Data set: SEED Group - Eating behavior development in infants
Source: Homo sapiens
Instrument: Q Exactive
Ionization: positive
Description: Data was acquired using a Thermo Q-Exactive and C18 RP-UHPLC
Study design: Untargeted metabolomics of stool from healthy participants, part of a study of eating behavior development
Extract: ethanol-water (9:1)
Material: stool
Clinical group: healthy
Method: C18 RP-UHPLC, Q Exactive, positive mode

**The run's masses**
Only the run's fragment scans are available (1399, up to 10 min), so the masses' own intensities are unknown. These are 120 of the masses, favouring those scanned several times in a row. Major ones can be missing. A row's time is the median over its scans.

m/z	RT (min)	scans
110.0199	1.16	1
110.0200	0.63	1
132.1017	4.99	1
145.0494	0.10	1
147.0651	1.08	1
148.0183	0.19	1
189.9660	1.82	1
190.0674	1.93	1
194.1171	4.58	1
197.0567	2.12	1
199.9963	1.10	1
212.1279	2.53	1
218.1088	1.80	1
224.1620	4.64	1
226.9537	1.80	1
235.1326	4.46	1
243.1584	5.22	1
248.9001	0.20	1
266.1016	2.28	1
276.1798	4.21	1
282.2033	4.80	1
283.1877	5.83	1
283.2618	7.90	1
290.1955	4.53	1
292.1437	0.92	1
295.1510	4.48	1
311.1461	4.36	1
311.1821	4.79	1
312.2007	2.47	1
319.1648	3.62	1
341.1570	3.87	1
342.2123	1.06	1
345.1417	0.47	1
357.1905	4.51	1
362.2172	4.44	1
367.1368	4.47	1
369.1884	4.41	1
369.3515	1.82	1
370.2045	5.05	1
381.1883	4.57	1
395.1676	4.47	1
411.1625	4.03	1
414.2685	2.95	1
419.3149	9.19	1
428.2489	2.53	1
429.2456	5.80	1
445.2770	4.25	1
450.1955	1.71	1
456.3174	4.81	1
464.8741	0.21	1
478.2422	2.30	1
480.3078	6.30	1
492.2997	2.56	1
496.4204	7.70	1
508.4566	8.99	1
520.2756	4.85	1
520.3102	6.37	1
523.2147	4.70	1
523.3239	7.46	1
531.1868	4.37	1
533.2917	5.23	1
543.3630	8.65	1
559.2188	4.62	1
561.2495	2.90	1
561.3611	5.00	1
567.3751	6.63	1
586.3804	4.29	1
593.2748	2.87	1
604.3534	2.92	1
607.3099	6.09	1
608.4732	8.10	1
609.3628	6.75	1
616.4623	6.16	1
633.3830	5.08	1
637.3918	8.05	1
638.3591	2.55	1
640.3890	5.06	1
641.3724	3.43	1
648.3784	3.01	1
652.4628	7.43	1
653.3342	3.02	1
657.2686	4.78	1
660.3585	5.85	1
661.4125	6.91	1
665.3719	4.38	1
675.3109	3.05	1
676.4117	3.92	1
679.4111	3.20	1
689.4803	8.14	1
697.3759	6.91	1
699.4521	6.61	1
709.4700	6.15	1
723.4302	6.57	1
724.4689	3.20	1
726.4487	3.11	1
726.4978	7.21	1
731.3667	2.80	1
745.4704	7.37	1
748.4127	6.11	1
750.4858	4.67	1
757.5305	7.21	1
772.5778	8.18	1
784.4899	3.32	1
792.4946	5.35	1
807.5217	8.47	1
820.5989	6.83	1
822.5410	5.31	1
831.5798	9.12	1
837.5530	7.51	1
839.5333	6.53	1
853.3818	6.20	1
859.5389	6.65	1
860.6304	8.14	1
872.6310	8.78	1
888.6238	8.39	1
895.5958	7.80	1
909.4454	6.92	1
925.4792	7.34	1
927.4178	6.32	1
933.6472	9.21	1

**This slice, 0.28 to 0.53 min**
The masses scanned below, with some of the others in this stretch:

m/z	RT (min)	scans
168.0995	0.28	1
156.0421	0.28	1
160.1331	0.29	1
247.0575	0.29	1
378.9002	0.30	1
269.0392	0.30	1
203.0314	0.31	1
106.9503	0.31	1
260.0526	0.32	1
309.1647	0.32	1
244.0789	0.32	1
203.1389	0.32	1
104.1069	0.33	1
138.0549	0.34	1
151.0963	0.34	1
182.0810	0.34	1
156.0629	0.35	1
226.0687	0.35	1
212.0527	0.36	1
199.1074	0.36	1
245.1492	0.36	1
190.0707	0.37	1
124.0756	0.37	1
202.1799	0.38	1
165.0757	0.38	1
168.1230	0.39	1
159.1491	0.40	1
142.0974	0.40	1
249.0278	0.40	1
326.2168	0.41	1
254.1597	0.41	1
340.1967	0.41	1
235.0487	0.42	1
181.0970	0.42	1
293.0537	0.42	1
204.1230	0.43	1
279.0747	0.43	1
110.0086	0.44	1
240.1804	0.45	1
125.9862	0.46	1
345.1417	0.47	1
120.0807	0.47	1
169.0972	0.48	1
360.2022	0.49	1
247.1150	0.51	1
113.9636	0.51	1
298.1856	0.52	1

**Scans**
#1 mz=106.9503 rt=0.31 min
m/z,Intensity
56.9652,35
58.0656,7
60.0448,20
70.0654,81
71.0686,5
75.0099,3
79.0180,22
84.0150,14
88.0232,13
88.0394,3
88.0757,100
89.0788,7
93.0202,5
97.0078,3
Unknown.

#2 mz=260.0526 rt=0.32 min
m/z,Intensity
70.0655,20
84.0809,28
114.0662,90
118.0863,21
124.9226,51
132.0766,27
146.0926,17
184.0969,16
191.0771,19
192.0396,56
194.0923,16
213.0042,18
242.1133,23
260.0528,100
Reads as inorganic or metal-containing ion. This scan alone may not settle the call. (p = 0.78)

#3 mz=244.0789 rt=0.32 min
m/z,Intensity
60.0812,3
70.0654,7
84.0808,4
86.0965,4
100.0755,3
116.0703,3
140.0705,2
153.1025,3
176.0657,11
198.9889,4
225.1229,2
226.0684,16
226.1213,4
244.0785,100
Best ion formula, uncertain: C8H15NNaO6+. (p = 0.81).
Peaks: 60.0812 C3H10N+ | 70.0654 C4H8N+ | 84.0808 C5H10N+ | 86.0965 C5H12N+ | 100.0755 C5H10NO+ | 116.0703 C5H10NO2+ | 140.0705 C7H10NO2+ | 226.0684 C8H13NNaO5+ loss of H2O | 244.0785 C8H15NNaO6+ precursor

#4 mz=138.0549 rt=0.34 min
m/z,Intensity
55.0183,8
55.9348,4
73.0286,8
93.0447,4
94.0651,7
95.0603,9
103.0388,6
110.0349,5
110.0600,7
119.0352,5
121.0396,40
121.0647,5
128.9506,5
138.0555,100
Best ion formula, uncertain: C7H8NO2+.

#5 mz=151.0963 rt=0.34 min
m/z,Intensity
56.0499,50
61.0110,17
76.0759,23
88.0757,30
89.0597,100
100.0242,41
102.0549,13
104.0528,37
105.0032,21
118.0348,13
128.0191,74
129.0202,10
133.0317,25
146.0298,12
Fragments with one fitting formula: 89.0597 C4H9O2+, 88.0757 C4H10NO+, 76.0759 C3H10NO+, 56.0499 C3H6N+. Often a marker: 89.0597 (polyethylene glycol unit); isomers are possible.

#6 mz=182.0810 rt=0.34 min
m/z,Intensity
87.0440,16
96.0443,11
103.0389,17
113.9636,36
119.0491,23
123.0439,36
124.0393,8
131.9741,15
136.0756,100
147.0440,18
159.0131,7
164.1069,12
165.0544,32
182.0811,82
Tentatively Tyrosine, NC(Cc1ccc(O)cc1)C(=O)O (C9H11NO3, [M+H]+). (p = 0.66).
Candidates for C9H11NO3 [M+H]+, with the chance of each: Tyrosine, NC(Cc1ccc(O)cc1)C(=O)O 0.66 | none of these 0.34
Peaks: 87.0440 C4H7O2+ loss of C5H5NO | 96.0443 C5H6NO+ loss of C4H6O2 | 103.0389 C4H7O3+ loss of C5H5N | 119.0491 C8H7O+ loss of CH5NO2 | 123.0439 C7H7O2+ loss of C2H5NO | 124.0393 C6H6NO2+ loss of C3H6O | 136.0756 C8H10NO+ loss of CH2O2 | 147.0440 C9H7O2+ loss of H2O + NH3 | 165.0544 C9H9O3+ loss of NH3 | 182.0811 C9H12NO3+ precursor

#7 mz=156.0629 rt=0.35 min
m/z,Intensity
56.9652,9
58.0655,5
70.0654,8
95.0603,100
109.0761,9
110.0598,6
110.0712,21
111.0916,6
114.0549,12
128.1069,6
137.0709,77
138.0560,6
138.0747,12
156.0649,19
Composition C5H11NNaO3+; not identified further. This ion alone may not settle the call. Some main peaks are unassigned, so the spectrum may be mixed.

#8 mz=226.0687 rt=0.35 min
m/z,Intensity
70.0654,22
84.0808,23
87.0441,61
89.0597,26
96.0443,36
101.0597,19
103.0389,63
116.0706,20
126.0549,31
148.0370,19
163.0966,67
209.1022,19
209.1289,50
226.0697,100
Best ion formula, uncertain: C8H13NNaO5+. This scan alone may not settle the call. (p = 0.69).
Peaks: 70.0654 C4H8N+ | 84.0808 C5H10N+ | 87.0441 C4H7O2+ | 89.0597 C4H9O2+ | 96.0443 C5H6NO+ | 101.0597 C5H9O2+ | 103.0389 C4H7O3+ | 116.0706 C5H10NO2+ | 126.0549 C6H8NO2+ | 148.0370 C6H7NNaO2+ loss of C2H6O3 | 226.0697 C8H13NNaO5+ precursor

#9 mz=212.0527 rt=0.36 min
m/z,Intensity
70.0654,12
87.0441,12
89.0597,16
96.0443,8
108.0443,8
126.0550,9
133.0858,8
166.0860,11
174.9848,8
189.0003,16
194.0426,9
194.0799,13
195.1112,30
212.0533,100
Composition C7H11NNaO5+; not identified further. This ion alone may not settle the call.

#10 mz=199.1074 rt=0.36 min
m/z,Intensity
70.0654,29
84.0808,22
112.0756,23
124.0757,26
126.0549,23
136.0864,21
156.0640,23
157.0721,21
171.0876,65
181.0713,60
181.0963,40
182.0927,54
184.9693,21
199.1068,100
Composition C9H15N2O3+; not identified further. This scan alone may not settle the call.

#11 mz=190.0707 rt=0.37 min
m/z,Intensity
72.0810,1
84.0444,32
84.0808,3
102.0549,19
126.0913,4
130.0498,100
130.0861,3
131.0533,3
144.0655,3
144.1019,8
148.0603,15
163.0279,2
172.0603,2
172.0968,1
Neutral formula C7H11NO5 ([M+H]+); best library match N-acetyl-dl-glutamic acid, SMILES CC(=O)NC(CCC(=O)O)C(=O)O. Compound class: Organic acids and derivatives > Carboxylic acids and derivatives.
Peaks: 84.0444 C4H6NO+ | 84.0808 C5H10N+ | 102.0549 C4H8NO2+ loss of C3H4O3 | 130.0498 C5H8NO3+ (*CC(NC(C)=O)C(=O)O) | 144.0655 C6H10NO3+ loss of CH2O2 | 148.0603 C5H10NO4+ loss of C2H2O | 172.0603 C7H10NO4+ loss of H2O

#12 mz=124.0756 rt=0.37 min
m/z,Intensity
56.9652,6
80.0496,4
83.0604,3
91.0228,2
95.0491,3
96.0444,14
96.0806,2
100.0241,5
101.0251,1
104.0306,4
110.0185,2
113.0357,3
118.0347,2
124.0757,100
Likely formula C7H9NO ([M+H]+, ion C7H10NO+).

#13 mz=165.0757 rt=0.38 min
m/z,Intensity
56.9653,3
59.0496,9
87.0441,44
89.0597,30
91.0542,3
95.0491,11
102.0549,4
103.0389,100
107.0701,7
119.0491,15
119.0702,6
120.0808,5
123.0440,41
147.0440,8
Likely formula C6H12O5 ([M+H]+, ion C6H13O5+). (p = 0.99).
Peaks: 59.0496 C3H7O+ | 87.0441 C4H7O2+ loss of C2H6O3 | 89.0597 C4H9O2+ loss of C2H4O3 | 103.0389 C4H7O3+ loss of C2H6O2 | 107.0701 C4H11O3+ loss of C2H2O2 | 119.0702 C5H11O3+ loss of CH2O2

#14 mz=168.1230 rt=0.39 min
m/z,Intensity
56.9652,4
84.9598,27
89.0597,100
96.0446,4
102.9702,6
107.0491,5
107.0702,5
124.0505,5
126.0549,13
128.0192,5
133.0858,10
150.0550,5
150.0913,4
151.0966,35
Tentatively Triethylene glycol, OCCOCCOCCO (C6H14O4, [M+NH4]+). (p = 0.68). Class: Organooxygen compounds.
Candidates for C6H14O4 [M+NH4]+, with the chance of each: Triethylene glycol, OCCOCCOCCO 0.68 | 1-[1-(1-hydroxyethoxy)ethoxy]ethanol, CC(O)OC(C)OC(C)O 0.04 | none of these 0.28
Peaks: 89.0597 C4H9O2+ | 107.0702 C4H11O3+ loss of C2H7NO | 151.0966 C6H15O4+ loss of NH3

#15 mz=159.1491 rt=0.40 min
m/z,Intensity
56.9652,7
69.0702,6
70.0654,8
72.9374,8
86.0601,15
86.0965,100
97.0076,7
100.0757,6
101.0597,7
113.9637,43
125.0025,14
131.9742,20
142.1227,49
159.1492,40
Likely C3:0 Cadaverine, CCC(=O)NCCCCCN (C8H18N2O, [M+H]+). (p = 0.75). Class: Carboxylic acids and derivatives.
Candidates for C8H18N2O [M+H]+, with the chance of each: C3:0 Cadaverine, CCC(=O)NCCCCCN 0.75 | none of these 0.25
Peaks: 69.0702 C5H9+ loss of C3H10N2O | 70.0654 C4H8N+ loss of C4H11NO | 86.0601 C4H8NO+ (*CNC(=O)CC) | 86.0965 C5H12N+ (*CCCCCN) | 100.0757 C5H10NO+ (*CCNC(=O)CC) | 142.1227 C8H16NO+ loss of NH3 | 159.1492 C8H19N2O+ precursor

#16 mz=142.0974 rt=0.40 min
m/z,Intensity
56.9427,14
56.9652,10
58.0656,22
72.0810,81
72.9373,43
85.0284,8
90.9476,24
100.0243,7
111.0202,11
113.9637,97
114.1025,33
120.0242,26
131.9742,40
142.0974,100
Composition C6H12N3O+; not identified further. This scan alone may not settle the call. Some main peaks are unassigned, so the spectrum may be mixed.

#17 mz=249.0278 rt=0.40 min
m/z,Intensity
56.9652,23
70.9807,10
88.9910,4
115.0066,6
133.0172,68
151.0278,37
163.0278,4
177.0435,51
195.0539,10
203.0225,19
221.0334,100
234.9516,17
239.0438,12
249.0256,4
Likely calcium adduct ion: CaC7H13O7+. (p = 0.90)

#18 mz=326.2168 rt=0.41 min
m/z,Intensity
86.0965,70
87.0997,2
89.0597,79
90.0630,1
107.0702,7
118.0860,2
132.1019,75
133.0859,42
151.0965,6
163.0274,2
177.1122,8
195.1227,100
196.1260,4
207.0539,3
Best ion formula, uncertain: C14H32NO7+. This ion alone may not settle the call. (p = 0.81).
Peaks: 86.0965 C5H12N+ | 89.0597 C4H9O2+ | 107.0702 C4H11O3+ | 132.1019 C6H14NO2+ | 151.0965 C6H15O4+ | 195.1227 C8H19O5+

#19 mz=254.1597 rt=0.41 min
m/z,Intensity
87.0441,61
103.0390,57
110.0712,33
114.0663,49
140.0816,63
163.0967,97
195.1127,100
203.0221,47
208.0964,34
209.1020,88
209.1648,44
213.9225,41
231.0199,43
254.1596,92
Composition C11H20N5O2+; not identified further. This scan alone may not settle the call.

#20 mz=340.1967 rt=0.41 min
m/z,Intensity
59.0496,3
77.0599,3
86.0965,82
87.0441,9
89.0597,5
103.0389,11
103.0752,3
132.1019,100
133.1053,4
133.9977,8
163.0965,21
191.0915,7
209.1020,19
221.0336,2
Best ion formula, uncertain: C14H30NO8+. (p = 0.66).
Peaks: 86.0965 C5H12N+ | 87.0441 C4H7O2+ | 89.0597 C4H9O2+ | 103.0389 C4H7O3+ | 132.1019 C6H14NO2+ | 163.0965 C7H15O4+ | 191.0915 C8H15O5+ | 209.1020 C8H17O6+

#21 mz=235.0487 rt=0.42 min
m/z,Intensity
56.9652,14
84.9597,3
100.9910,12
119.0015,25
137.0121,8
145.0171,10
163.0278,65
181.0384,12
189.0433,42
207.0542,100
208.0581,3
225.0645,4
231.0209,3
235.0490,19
Reads as metal adduct ion. (p = 0.90)

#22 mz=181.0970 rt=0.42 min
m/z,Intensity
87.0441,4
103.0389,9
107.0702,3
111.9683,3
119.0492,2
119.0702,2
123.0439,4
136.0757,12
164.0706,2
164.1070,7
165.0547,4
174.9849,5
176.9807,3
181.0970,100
Composition C9H13N2O2+; not identified further.

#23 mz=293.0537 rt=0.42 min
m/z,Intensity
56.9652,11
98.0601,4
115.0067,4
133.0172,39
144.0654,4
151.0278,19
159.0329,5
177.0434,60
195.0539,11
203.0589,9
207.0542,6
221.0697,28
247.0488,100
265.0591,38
Likely calcium adduct ion: CaC9H17O8+. (p = 0.74)

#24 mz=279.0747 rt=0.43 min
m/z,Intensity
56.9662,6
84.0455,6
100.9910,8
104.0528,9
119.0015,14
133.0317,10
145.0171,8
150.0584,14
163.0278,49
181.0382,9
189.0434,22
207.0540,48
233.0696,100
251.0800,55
Reads as metal adduct ion. (p = 0.60)

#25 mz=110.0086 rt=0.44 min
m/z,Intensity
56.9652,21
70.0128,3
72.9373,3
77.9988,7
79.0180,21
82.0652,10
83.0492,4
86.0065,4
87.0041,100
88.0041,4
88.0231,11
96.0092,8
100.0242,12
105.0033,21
Likely magnesium adduct ion: MgC3H4NO2+. (p = 0.94)

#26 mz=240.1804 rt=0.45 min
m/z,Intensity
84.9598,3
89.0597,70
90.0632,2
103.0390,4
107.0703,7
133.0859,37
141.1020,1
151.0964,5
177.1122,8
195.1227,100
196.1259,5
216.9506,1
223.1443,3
Likely 3,6,9,12-Tetraoxatetradecan-1-ol, CCOCCOCCOCCOCCO (C10H22O5, [M+NH4]+). (p = 0.73). Class: Organooxygen compounds.
Candidates for C10H22O5 [M+NH4]+, with the chance of each: 3,6,9,12-Tetraoxatetradecan-1-ol, CCOCCOCCOCCOCCO 0.73 | none of these 0.27
Peaks: 89.0597 C4H9O2+ | 107.0703 C4H11O3+ (*OCCOCCO) | 151.0964 C6H15O4+ (*OCCOCCOCCO) | 195.1227 C8H19O5+ loss of C2H7N

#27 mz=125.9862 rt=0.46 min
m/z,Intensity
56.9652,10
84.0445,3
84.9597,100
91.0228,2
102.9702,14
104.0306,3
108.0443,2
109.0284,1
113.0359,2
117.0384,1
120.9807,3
Likely calcium adduct ion: CaC3H4NO2+. (p = 0.65)

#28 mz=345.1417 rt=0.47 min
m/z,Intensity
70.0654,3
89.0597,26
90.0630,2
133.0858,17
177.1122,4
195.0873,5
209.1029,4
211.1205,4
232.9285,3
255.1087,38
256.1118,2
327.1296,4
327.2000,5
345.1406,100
Best ion formula, uncertain: C16H22N2NaO5+. (p = 0.57).
Peaks: 70.0654 C4H8N+ | 89.0597 C4H9O2+ | 211.1205 C12H16N2Na+ | 345.1406 C16H22N2NaO5+ precursor

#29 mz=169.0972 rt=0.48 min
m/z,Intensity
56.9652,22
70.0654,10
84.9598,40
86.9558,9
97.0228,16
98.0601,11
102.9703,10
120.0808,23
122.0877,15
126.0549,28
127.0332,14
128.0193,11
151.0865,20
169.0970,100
Likely formula C8H12N2O2 ([M+H]+, ion C8H13N2O2+).

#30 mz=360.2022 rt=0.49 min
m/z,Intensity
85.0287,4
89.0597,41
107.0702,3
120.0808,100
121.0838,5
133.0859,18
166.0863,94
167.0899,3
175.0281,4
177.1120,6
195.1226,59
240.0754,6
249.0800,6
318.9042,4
Fragments with one fitting formula: 120.0808 C8H10N+, 89.0597 C4H9O2+. Often a marker: 120.0808 (phenylalanine immonium), 89.0597 (polyethylene glycol unit); isomers are possible. Tentative formulas, best first: C17H30NO7+, score 0.30.

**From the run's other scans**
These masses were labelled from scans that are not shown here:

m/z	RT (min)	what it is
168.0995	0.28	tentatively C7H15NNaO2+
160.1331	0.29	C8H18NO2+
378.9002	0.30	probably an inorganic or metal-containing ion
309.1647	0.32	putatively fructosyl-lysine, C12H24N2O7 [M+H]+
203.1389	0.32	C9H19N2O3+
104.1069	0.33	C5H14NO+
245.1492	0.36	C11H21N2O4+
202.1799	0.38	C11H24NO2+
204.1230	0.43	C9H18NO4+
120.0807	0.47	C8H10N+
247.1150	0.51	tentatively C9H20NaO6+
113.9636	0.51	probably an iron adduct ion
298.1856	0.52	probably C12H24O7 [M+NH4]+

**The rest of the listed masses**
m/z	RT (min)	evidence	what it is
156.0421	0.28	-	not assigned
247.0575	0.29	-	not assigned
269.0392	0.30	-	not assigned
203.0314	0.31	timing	probably [M+K]+ of the molecule that gives 165.0757 (C6H12O5)
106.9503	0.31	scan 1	not assigned
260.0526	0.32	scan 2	probably an inorganic or metal-containing ion
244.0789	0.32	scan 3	tentatively C8H15NNaO6+
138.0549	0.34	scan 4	tentatively C7H8NO2+
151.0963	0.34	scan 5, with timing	probably [M+H]+ of the molecule that gives 168.1230 (tentatively Triethylene glycol), usually a lab contaminant
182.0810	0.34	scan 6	tentatively Tyrosine, C9H11NO3 [M+H]+
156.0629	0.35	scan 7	probably C5H11NNaO3+ (the spectrum may be mixed)
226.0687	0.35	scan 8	tentatively C8H13NNaO5+
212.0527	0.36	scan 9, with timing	probably [M+Na]+ of the molecule that gives 190.0707 (putatively N-acetyl-dl-glutamic acid)
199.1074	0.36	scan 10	probably C9H15N2O3+
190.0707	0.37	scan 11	putatively N-acetyl-dl-glutamic acid, C7H11NO5 [M+H]+
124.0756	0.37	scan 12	probably C7H9NO [M+H]+
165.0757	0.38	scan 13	probably C6H12O5 [M+H]+
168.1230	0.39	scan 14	tentatively Triethylene glycol, C6H14O4 [M+NH4]+, usually a lab contaminant
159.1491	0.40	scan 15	likely C3:0 Cadaverine, C8H18N2O [M+H]+
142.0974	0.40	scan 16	probably C6H12N3O+ (the spectrum may be mixed)
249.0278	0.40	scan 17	probably a calcium adduct ion
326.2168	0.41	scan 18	tentatively C14H32NO7+
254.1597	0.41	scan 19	probably C11H20N5O2+
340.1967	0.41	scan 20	tentatively C14H30NO8+
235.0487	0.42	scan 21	probably a metal adduct ion
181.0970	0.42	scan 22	probably C9H13N2O2+
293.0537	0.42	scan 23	probably a calcium adduct ion
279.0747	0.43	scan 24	probably a metal adduct ion
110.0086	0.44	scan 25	probably a magnesium adduct ion
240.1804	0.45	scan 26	likely 3,6,9,12-Tetraoxatetradecan-1-ol, C10H22O5 [M+NH4]+, usually a lab contaminant
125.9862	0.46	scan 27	probably a calcium adduct ion
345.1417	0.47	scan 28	tentatively C16H22N2NaO5+
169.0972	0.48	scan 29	probably C8H12N2O2 [M+H]+
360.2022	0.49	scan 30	not assigned

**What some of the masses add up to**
- At 0.37 min, 2 masses probably come from one molecule, putatively N-acetyl-dl-glutamic acid (C7H11NO5): 190.0707 [M+H]+ and 212.0527 [M+Na]+.
- At 0.38 min, 2 masses probably come from one molecule, C6H12O5: 165.0757 [M+H]+ and 203.0314 [M+K]+.
- At 0.39 min, 2 masses probably come from one molecule, tentatively Triethylene glycol (C6H14O4), usually a lab contaminant: 168.1230 [M+NH4]+ and 151.0963 [M+H]+.